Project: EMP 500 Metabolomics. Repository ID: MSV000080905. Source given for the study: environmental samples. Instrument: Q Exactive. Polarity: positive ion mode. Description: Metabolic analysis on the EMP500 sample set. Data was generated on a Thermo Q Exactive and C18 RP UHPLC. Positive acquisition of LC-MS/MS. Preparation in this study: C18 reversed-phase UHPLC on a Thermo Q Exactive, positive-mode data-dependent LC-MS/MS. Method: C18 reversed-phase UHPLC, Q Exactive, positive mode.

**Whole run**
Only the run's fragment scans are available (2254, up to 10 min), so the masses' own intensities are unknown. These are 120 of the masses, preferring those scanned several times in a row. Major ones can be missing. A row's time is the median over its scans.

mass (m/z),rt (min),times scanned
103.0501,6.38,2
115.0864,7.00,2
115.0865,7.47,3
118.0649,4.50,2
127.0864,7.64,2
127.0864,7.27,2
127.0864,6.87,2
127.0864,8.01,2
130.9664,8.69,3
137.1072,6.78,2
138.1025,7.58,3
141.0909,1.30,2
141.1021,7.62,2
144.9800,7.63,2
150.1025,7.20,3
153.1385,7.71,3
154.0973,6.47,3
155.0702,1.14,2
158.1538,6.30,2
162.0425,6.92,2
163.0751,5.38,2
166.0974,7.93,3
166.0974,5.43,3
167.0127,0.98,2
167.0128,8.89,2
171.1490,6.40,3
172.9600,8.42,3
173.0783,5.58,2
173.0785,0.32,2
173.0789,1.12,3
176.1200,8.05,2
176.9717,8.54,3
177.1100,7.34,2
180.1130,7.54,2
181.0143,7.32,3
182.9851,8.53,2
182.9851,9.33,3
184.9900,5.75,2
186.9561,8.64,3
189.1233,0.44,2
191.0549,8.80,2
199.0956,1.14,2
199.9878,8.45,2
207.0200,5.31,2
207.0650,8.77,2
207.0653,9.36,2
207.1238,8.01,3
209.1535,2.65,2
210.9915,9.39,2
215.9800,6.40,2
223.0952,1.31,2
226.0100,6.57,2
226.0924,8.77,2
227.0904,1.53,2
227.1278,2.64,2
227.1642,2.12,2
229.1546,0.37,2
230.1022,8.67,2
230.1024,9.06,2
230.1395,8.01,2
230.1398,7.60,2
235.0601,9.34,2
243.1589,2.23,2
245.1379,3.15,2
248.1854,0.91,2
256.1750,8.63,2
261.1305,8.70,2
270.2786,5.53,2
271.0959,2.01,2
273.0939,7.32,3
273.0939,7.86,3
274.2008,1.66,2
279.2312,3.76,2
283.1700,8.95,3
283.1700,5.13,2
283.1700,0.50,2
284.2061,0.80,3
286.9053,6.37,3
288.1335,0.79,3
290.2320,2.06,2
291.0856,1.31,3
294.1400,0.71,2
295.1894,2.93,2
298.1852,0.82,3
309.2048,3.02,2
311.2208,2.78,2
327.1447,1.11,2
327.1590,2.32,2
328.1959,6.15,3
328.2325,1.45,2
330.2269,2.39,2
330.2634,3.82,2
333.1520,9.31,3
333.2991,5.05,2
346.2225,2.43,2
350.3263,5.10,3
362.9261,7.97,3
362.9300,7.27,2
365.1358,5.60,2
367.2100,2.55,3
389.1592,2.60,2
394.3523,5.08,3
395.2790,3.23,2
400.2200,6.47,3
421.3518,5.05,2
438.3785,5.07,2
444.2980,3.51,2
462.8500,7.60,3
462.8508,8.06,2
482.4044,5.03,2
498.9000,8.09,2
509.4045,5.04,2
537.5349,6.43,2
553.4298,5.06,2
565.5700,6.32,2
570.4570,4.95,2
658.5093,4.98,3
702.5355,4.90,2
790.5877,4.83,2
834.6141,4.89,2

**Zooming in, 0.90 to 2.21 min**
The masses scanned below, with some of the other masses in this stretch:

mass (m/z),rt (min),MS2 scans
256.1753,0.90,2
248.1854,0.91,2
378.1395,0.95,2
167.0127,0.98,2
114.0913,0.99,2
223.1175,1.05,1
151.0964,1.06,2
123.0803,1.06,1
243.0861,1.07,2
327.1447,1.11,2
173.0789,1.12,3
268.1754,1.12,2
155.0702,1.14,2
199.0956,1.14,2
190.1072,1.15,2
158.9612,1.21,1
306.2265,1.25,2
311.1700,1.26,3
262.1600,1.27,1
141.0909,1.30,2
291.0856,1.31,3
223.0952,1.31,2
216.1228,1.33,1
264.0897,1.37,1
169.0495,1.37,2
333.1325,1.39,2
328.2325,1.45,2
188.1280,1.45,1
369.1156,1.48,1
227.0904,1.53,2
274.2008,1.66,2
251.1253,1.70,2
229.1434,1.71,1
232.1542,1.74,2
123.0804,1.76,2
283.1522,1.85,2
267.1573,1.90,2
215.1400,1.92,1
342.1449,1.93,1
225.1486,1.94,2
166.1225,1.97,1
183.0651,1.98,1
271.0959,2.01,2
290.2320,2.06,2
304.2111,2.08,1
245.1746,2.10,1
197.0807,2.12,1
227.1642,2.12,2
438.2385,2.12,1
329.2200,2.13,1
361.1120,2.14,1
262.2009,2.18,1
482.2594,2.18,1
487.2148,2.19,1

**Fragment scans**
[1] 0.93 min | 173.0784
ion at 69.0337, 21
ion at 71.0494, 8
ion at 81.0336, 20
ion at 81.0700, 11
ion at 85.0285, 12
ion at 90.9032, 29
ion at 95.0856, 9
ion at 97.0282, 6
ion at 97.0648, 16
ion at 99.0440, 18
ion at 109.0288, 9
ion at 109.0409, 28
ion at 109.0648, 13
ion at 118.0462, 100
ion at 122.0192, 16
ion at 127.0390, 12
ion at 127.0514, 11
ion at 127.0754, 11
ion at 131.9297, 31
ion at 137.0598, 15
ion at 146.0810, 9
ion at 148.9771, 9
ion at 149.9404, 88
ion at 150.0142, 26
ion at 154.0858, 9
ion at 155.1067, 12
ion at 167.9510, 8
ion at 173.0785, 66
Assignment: Assigned product ions: 99.0440 C5H7O2+, 81.0336 C5H5O+, 69.0337 C4H5O+. Ion formula probably C6H14NaO4+. Much of the strong signal is not assigned to this ion.

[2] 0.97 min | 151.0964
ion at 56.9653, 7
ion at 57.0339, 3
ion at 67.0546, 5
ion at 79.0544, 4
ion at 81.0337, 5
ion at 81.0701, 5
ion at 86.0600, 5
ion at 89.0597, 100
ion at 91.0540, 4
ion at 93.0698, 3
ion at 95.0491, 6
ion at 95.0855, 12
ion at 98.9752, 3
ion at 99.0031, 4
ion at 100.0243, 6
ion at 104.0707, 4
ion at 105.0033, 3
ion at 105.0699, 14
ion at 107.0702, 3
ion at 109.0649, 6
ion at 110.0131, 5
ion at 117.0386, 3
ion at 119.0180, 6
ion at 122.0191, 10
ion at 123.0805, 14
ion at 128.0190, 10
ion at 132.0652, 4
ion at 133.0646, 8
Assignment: Assigned ions: 89.0597 C4H9O2+, 81.0337 C5H5O+, 67.0546 C5H7+. Tentatively Triethylene glycol, OCCOCCOCCO (C6H14O4, [M+H]+).
Possible structures for C6H14O4 [M+H]+ (probability): Triethylene glycol, OCCOCCOCCO: 53%; something else: 47%

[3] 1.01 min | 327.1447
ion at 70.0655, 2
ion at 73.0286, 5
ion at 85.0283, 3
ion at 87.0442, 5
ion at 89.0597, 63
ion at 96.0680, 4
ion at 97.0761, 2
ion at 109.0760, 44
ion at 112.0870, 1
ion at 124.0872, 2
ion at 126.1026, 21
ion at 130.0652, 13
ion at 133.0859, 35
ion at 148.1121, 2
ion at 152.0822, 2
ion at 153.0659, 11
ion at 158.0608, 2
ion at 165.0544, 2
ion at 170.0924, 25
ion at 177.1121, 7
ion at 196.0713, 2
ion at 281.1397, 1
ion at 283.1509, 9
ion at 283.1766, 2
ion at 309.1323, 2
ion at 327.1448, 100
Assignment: Assigned product ions: 170.0924 C7H12N3O2+, 153.0659 C7H9N2O2+, 130.0652 C9H8N+, 126.1026 C6H12N3+, 109.0760 C6H9N2+, 73.0286 C3H5O2+. C17H19N4O3+; most likely C17H18N4O3 as [M+H]+. No structure assigned. Likely class: Carboxylic acids and derivatives.
Possible structures for C17H18N4O3 [M+H]+ (probability): Cn1cncc1CC(NC(=O)Cc1c[nH]c2ccccc12)C(=O)O (in silico): 19%; something else: 81%

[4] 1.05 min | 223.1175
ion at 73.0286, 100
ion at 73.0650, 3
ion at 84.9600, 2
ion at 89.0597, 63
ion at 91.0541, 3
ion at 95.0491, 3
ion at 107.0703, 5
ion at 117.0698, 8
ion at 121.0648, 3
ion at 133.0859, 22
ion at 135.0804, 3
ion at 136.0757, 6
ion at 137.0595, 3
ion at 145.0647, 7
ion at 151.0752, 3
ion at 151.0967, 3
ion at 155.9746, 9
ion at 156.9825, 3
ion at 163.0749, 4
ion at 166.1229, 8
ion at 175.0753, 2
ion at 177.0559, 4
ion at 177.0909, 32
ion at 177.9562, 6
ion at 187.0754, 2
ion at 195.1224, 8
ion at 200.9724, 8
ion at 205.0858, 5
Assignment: Assigned product ions: 89.0597 C4H9O2+, 73.0286 C3H5O2+. Tentatively 2-[2-[2-(2-hydroxyethoxy)ethoxy]ethoxy]ethyl formate, O=COCCOCCOCCOCCO (C9H18O6, [M+H]+). Likely class: Carboxylic acids and derivatives.
Possible structures for C9H18O6 [M+H]+ (probability): 2-[2-[2-(2-hydroxyethoxy)ethoxy]ethoxy]ethyl formate, O=COCCOCCOCCOCCO: 51%; something else: 49%

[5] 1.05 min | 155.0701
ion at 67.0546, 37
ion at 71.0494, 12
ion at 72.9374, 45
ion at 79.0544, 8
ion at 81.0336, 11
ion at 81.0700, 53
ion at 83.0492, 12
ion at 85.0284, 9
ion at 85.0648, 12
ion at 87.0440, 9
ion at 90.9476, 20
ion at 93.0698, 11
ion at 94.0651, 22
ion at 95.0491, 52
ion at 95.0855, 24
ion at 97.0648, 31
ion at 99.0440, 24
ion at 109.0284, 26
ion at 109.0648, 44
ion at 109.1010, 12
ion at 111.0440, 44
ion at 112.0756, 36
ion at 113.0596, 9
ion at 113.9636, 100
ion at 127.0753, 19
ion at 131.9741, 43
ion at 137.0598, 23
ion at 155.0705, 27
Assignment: Losses from the precursor: CH2O2 to 109.0648, C2H6O to 109.0284, C2H4O2 to 95.0491, C2H2O3 to 81.0700. Assigned product ions: 111.0440 C6H7O2+, 109.0648 C7H9O+, 97.0648 C6H9O+, 95.0491 C6H7O+, 81.0700 C6H9+, 67.0546 C5H7+. Composition C8H11O3+; not identified further.

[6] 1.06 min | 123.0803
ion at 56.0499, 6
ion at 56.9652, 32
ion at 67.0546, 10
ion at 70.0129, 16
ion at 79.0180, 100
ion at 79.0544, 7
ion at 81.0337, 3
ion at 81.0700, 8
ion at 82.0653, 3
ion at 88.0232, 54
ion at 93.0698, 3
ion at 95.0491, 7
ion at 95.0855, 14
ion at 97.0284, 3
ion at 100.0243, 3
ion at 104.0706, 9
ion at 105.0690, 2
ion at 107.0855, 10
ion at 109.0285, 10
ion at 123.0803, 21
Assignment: Losses from the precursor: CO to 95.0855. Assigned ions: 95.0855 C7H11+, 79.0180 C5H3O+, 67.0546 C5H7+. C8H11O+; most likely C8H10O as [M+H]+. No structure assigned.

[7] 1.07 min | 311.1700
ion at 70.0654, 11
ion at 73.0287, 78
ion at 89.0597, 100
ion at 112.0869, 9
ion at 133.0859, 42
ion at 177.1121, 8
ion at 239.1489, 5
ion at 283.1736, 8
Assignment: Low-mass fragments fit 133.0859 C6H13O3+, 112.0869 C5H10N3+, 89.0597 C4H9O2+, 73.0287 C3H5O2+, 70.0654 C4H8N+. Possible markers: 133.0859 (polyethylene glycol unit), 89.0597 (polyethylene glycol unit).

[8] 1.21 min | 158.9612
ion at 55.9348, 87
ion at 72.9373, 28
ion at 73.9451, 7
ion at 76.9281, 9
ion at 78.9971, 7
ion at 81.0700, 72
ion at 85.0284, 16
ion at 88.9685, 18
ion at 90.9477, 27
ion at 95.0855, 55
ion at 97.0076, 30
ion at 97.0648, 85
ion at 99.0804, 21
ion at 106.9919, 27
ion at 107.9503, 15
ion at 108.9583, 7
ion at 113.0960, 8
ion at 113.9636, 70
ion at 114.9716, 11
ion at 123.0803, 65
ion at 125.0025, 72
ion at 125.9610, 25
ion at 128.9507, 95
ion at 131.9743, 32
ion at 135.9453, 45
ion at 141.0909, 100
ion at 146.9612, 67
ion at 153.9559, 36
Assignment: Reads as inorganic or metal-containing ion.

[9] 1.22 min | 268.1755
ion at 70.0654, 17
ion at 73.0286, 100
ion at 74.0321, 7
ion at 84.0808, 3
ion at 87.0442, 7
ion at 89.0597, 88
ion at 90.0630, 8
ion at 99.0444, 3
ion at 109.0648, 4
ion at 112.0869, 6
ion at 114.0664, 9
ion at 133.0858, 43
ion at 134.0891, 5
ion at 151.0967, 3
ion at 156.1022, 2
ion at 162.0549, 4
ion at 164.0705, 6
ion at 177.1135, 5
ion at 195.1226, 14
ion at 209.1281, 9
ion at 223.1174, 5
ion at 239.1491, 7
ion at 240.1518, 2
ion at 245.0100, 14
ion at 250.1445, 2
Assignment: C11H26NO6+; most likely C11H22O6 as [M+NH4]+. No structure assigned.
Possible structures for C11H22O6 [M+NH4]+ (probability): 3-[2-[2-[2-(2-hydroxyethoxy)ethoxy]ethoxy]ethoxy]propanal, O=CCCOCCOCCOCCOCCO: 7%; OCCOCCOCCOCCC1OCCO1 (in silico): 5%; something else: 88%

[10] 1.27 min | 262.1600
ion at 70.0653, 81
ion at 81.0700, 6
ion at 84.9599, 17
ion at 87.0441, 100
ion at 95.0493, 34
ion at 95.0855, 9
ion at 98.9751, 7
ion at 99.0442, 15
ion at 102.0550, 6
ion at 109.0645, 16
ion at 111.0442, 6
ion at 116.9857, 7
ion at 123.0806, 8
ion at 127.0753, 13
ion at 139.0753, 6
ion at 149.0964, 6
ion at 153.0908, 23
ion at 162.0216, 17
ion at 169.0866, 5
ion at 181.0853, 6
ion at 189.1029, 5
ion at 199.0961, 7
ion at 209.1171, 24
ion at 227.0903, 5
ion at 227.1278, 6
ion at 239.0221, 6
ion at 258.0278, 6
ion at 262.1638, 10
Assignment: Low-mass fragments fit 127.0753 C7H11O2+, 99.0442 C5H7O2+, 95.0855 C7H11+, 87.0441 C4H7O2+, 70.0653 C4H8N+. Possible markers: 70.0653 (proline immonium).

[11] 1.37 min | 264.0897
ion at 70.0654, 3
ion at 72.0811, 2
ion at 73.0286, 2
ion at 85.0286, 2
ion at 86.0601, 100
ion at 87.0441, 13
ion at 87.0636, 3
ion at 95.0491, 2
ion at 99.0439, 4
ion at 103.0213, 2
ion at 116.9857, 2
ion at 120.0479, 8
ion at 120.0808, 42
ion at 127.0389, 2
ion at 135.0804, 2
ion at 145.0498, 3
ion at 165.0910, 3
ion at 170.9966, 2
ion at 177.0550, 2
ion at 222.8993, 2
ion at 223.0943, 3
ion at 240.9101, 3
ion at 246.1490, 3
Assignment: Candidate ion formulas, none certain: C10H18NO5S+, score 0.65. If right, neutral C10H17NO5S, [M+H]+. Assuming C10H18NO5S+: fragment formulas: 120.0808 C8H10N+, 86.0601 C4H8NO+.

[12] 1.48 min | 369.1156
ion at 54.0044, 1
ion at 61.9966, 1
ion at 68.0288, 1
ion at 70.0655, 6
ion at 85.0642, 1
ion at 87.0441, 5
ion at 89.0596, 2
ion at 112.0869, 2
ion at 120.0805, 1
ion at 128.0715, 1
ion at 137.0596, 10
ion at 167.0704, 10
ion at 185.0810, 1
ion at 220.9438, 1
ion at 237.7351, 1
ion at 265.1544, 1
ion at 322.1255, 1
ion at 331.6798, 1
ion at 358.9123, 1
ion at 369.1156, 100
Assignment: Low-mass fragments fit 120.0805 C8H10N+, 112.0869 C5H10N3+, 89.0596 C4H9O2+, 87.0441 C4H7O2+, 70.0655 C4H8N+. Possible markers: 70.0655 (proline immonium). Candidate ion formulas, none certain: C13H17N6O7+, score 0.22.

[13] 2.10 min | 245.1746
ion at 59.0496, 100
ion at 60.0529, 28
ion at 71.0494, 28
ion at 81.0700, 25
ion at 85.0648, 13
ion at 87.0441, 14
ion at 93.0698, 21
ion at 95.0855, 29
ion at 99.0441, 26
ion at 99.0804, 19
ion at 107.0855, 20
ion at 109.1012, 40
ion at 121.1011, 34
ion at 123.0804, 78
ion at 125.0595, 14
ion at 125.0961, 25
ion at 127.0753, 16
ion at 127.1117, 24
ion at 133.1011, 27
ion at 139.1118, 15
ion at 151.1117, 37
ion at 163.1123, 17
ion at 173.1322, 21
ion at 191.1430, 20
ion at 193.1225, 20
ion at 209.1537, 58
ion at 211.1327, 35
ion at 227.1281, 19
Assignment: Assigned product ions: 209.1537 C13H21O2+, 123.0804 C8H11O+, 59.0496 C3H7O+. C13H25O4+; most likely C13H24O4 as [M+H]+. No structure assigned.

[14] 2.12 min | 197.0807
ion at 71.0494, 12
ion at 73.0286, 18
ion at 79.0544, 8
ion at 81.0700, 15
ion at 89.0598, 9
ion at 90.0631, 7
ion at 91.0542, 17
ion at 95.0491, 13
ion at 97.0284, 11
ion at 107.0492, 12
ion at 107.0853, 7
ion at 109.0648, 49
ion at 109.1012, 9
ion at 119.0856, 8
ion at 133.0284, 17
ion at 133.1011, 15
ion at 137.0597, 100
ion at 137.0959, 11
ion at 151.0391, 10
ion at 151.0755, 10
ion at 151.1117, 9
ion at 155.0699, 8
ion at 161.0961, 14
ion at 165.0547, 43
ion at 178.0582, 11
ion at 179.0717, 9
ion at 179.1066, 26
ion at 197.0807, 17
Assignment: Assigned ions: 165.0547 C9H9O3+, 137.0597 C8H9O2+, 133.0284 C8H5O2+, 109.0648 C7H9O+, 91.0542 C7H7+, 73.0286 C3H5O2+. Composition C10H13O4+; not identified further.

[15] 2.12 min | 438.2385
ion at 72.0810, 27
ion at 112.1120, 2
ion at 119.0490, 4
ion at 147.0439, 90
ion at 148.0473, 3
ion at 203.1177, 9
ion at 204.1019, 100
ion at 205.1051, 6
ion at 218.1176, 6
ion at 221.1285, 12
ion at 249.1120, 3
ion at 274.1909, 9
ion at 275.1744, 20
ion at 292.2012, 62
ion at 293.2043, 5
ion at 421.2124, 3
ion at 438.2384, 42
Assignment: Fragment formulas: 292.2012 C16H26N3O2+, 275.1744 C16H23N2O2+, 221.1285 C12H17N2O2+, 204.1019 C12H14NO2+, 147.0439 C9H7O2+, 72.0810 C4H10N+. Putatively Dicoumaroyl Spermidine (C25H31N3O4, [M+H]+): O=C(C=Cc1ccc(O)cc1)NCCCCNCCCNC(=O)C=Cc1ccc(O)cc1. Belongs to Benzenoids / Benzene and substituted derivatives.

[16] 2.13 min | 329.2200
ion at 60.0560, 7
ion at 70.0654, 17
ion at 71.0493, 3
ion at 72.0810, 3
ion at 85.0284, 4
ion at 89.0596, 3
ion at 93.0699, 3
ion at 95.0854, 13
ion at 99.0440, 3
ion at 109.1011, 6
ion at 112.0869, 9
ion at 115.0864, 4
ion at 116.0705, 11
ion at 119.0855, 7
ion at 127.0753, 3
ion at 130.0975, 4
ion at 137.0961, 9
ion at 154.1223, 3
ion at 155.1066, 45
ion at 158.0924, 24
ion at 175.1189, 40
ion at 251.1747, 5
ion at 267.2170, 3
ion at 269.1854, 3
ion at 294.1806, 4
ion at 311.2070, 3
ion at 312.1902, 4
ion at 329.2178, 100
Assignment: Assigned product ions: 175.1189 C6H15N4O2+, 158.0924 C6H12N3O2+, 155.1066 C9H15O2+, 116.0705 C5H10NO2+, 112.0869 C5H10N3+, 70.0654 C4H8N+. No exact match. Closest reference: a known compound, CCCC=CC(=O)NC(CCCNC(=N)N)C(=O)O ([M+H]+ 271.1765), shifted by +58.0419 (+C3H6O). Ion C15H29N4O4+, neutral C15H28N4O4. The link is tentative.

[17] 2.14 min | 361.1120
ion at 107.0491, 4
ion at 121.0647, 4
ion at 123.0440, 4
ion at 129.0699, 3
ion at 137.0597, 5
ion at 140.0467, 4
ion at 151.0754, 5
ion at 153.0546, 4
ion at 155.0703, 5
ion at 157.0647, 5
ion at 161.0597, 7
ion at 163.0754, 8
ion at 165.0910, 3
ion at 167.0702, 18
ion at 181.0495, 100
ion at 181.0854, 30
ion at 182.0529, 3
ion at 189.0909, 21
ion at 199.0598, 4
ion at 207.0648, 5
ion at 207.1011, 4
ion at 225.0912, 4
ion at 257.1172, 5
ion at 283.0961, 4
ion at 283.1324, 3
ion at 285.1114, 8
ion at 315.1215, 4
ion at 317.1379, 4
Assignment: Assigned ions: 181.0854 C10H13O3+, 181.0495 C9H9O4+. C15H21O10+; most likely C15H20O10 as [M+H]+. No structure assigned.
Possible structures for C15H20O10 [M+H]+ (probability): COc1cc(C(=O)OCC2OC(O)C(O)C(O)C2O)cc(OC)c1O: 29%; Benzoic acid + 1O, 2MeO, O-Hex, COc1cc(C(=O)OC2OC(CO)C(O)C(O)C2O)cc(OC)c1O: 3%; syringoylglucose, COc1cc(C(=O)C(=O)C(O)C(O)C(O)C(O)CO)cc(OC)c1O: 3%; something else: 65%

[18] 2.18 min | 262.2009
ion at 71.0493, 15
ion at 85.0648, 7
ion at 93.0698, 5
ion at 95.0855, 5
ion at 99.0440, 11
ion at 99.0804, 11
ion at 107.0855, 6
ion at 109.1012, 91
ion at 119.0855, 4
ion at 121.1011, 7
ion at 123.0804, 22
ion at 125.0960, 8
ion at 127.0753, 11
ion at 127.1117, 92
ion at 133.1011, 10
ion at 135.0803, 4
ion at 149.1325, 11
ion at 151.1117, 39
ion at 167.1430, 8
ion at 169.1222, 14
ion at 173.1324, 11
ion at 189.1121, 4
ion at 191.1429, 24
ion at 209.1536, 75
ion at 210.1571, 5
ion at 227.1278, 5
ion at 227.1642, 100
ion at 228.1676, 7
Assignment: Elutes with scan 13, and together they fit one molecule, C13H24O4, as [M+H]+ there and [M+NH4]+ here. So this ion is probably C13H28NO4+.
Possible structures for C13H24O4 [M+NH4]+ (probability): CC(=O)CCC(O)C1(C)CCC(C(C)(C)O)O1: 11%; something else: 89%

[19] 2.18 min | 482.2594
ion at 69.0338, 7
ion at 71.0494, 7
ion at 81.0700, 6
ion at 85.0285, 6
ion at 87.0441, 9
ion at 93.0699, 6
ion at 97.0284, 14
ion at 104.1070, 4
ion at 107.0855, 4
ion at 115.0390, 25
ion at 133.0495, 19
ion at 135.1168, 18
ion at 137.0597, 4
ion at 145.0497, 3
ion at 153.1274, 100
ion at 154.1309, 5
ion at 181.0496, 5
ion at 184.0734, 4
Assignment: Fragments: 153.1274 C10H17O+, 133.0495 C5H9O4+, 115.0390 C5H7O3+. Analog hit: a known compound | CC(O)C=CC1C(C)CC(OC2OC(COC3OCC(O)(CO)C3O)C(O)C(O)C2O)CC1(C)C | [M+NH4]+ | delta -42.0470 | -C3H6. Formula C21H36O11, [M+NH4]+. Treat the relationship as a lead only.

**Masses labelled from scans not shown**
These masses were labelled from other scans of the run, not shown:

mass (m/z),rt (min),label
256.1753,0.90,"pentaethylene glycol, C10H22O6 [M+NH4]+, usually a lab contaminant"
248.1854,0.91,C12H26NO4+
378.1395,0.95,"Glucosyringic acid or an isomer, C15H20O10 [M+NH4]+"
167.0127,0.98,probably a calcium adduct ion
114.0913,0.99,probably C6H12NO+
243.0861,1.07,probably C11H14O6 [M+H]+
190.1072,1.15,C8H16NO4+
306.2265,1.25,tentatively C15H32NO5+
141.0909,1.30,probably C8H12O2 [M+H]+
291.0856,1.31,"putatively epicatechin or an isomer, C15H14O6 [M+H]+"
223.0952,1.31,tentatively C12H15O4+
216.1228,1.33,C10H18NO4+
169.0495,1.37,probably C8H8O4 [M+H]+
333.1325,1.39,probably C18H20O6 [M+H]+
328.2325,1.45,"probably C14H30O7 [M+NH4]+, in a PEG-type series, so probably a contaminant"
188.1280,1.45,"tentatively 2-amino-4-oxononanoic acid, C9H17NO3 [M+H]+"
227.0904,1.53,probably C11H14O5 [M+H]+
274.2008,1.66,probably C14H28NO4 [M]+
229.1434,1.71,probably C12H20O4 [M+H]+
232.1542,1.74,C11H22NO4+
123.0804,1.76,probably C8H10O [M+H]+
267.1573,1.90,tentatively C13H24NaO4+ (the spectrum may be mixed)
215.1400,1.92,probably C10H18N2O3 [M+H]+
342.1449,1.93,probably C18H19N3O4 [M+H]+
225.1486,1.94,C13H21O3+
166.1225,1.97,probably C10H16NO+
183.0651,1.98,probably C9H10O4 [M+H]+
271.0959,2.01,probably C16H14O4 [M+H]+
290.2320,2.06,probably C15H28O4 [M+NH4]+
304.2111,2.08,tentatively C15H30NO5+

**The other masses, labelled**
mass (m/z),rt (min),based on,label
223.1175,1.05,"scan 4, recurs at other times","tentatively 2-[2-[2-(2-hydroxyethoxy)ethoxy]ethoxy]ethyl formate, C9H18O6 [M+H]+, usually a lab contaminant (perhaps background, or a peak's tail)"
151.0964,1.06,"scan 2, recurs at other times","tentatively Triethylene glycol, C6H14O4 [M+H]+, usually a lab contaminant (perhaps background, or a peak's tail)"
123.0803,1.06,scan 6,probably C8H10O [M+H]+
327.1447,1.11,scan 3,probably C17H18N4O3 [M+H]+
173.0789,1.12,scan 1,tentatively C6H14NaO4+ (the spectrum may be mixed)
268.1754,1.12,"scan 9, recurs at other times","probably C11H22O6 [M+NH4]+ (perhaps background, or a peak's tail)"
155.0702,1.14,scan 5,C8H11O3+
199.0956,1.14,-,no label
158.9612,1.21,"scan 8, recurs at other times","probably an inorganic or metal-containing ion (perhaps background, or a peak's tail)"
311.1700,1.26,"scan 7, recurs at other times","no label (perhaps background, or a peak's tail)"
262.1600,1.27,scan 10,no label
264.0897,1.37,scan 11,no label
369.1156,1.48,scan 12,no label
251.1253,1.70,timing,probably [M+Na]+ of the molecule that gives 229.1434 (C12H20O4)
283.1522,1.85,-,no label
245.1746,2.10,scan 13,probably C13H24O4 [M+H]+
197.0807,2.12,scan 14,C10H13O4+
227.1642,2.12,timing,probably [M+H-H2O]+ of the molecule that gives 245.1746 (C13H24O4)
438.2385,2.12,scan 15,"putatively Dicoumaroyl Spermidine, C25H31N3O4 [M+H]+"
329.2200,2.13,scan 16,probably C15H28N4O4 [M+H]+
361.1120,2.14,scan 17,probably C15H20O10 [M+H]+
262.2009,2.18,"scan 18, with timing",probably [M+NH4]+ of the molecule that gives 245.1746 (C13H24O4)
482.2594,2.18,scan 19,probably C21H36O11 [M+NH4]+
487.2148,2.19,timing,probably [M+Na]+ of the molecule that gives 482.2594 (C21H36O11)

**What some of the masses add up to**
- At 1.71 min, 2 masses probably come from one molecule, C12H20O4: 229.1434 [M+H]+ and 251.1253 [M+Na]+.
- At 2.10 min, 3 masses probably come from one molecule, C13H24O4: 245.1746 [M+H]+, 262.2009 [M+NH4]+ and 227.1642 [M+H-H2O]+.
- At 2.18 min, 2 masses probably come from one molecule, C21H36O11: 482.2594 [M+NH4]+ and 487.2148 [M+Na]+.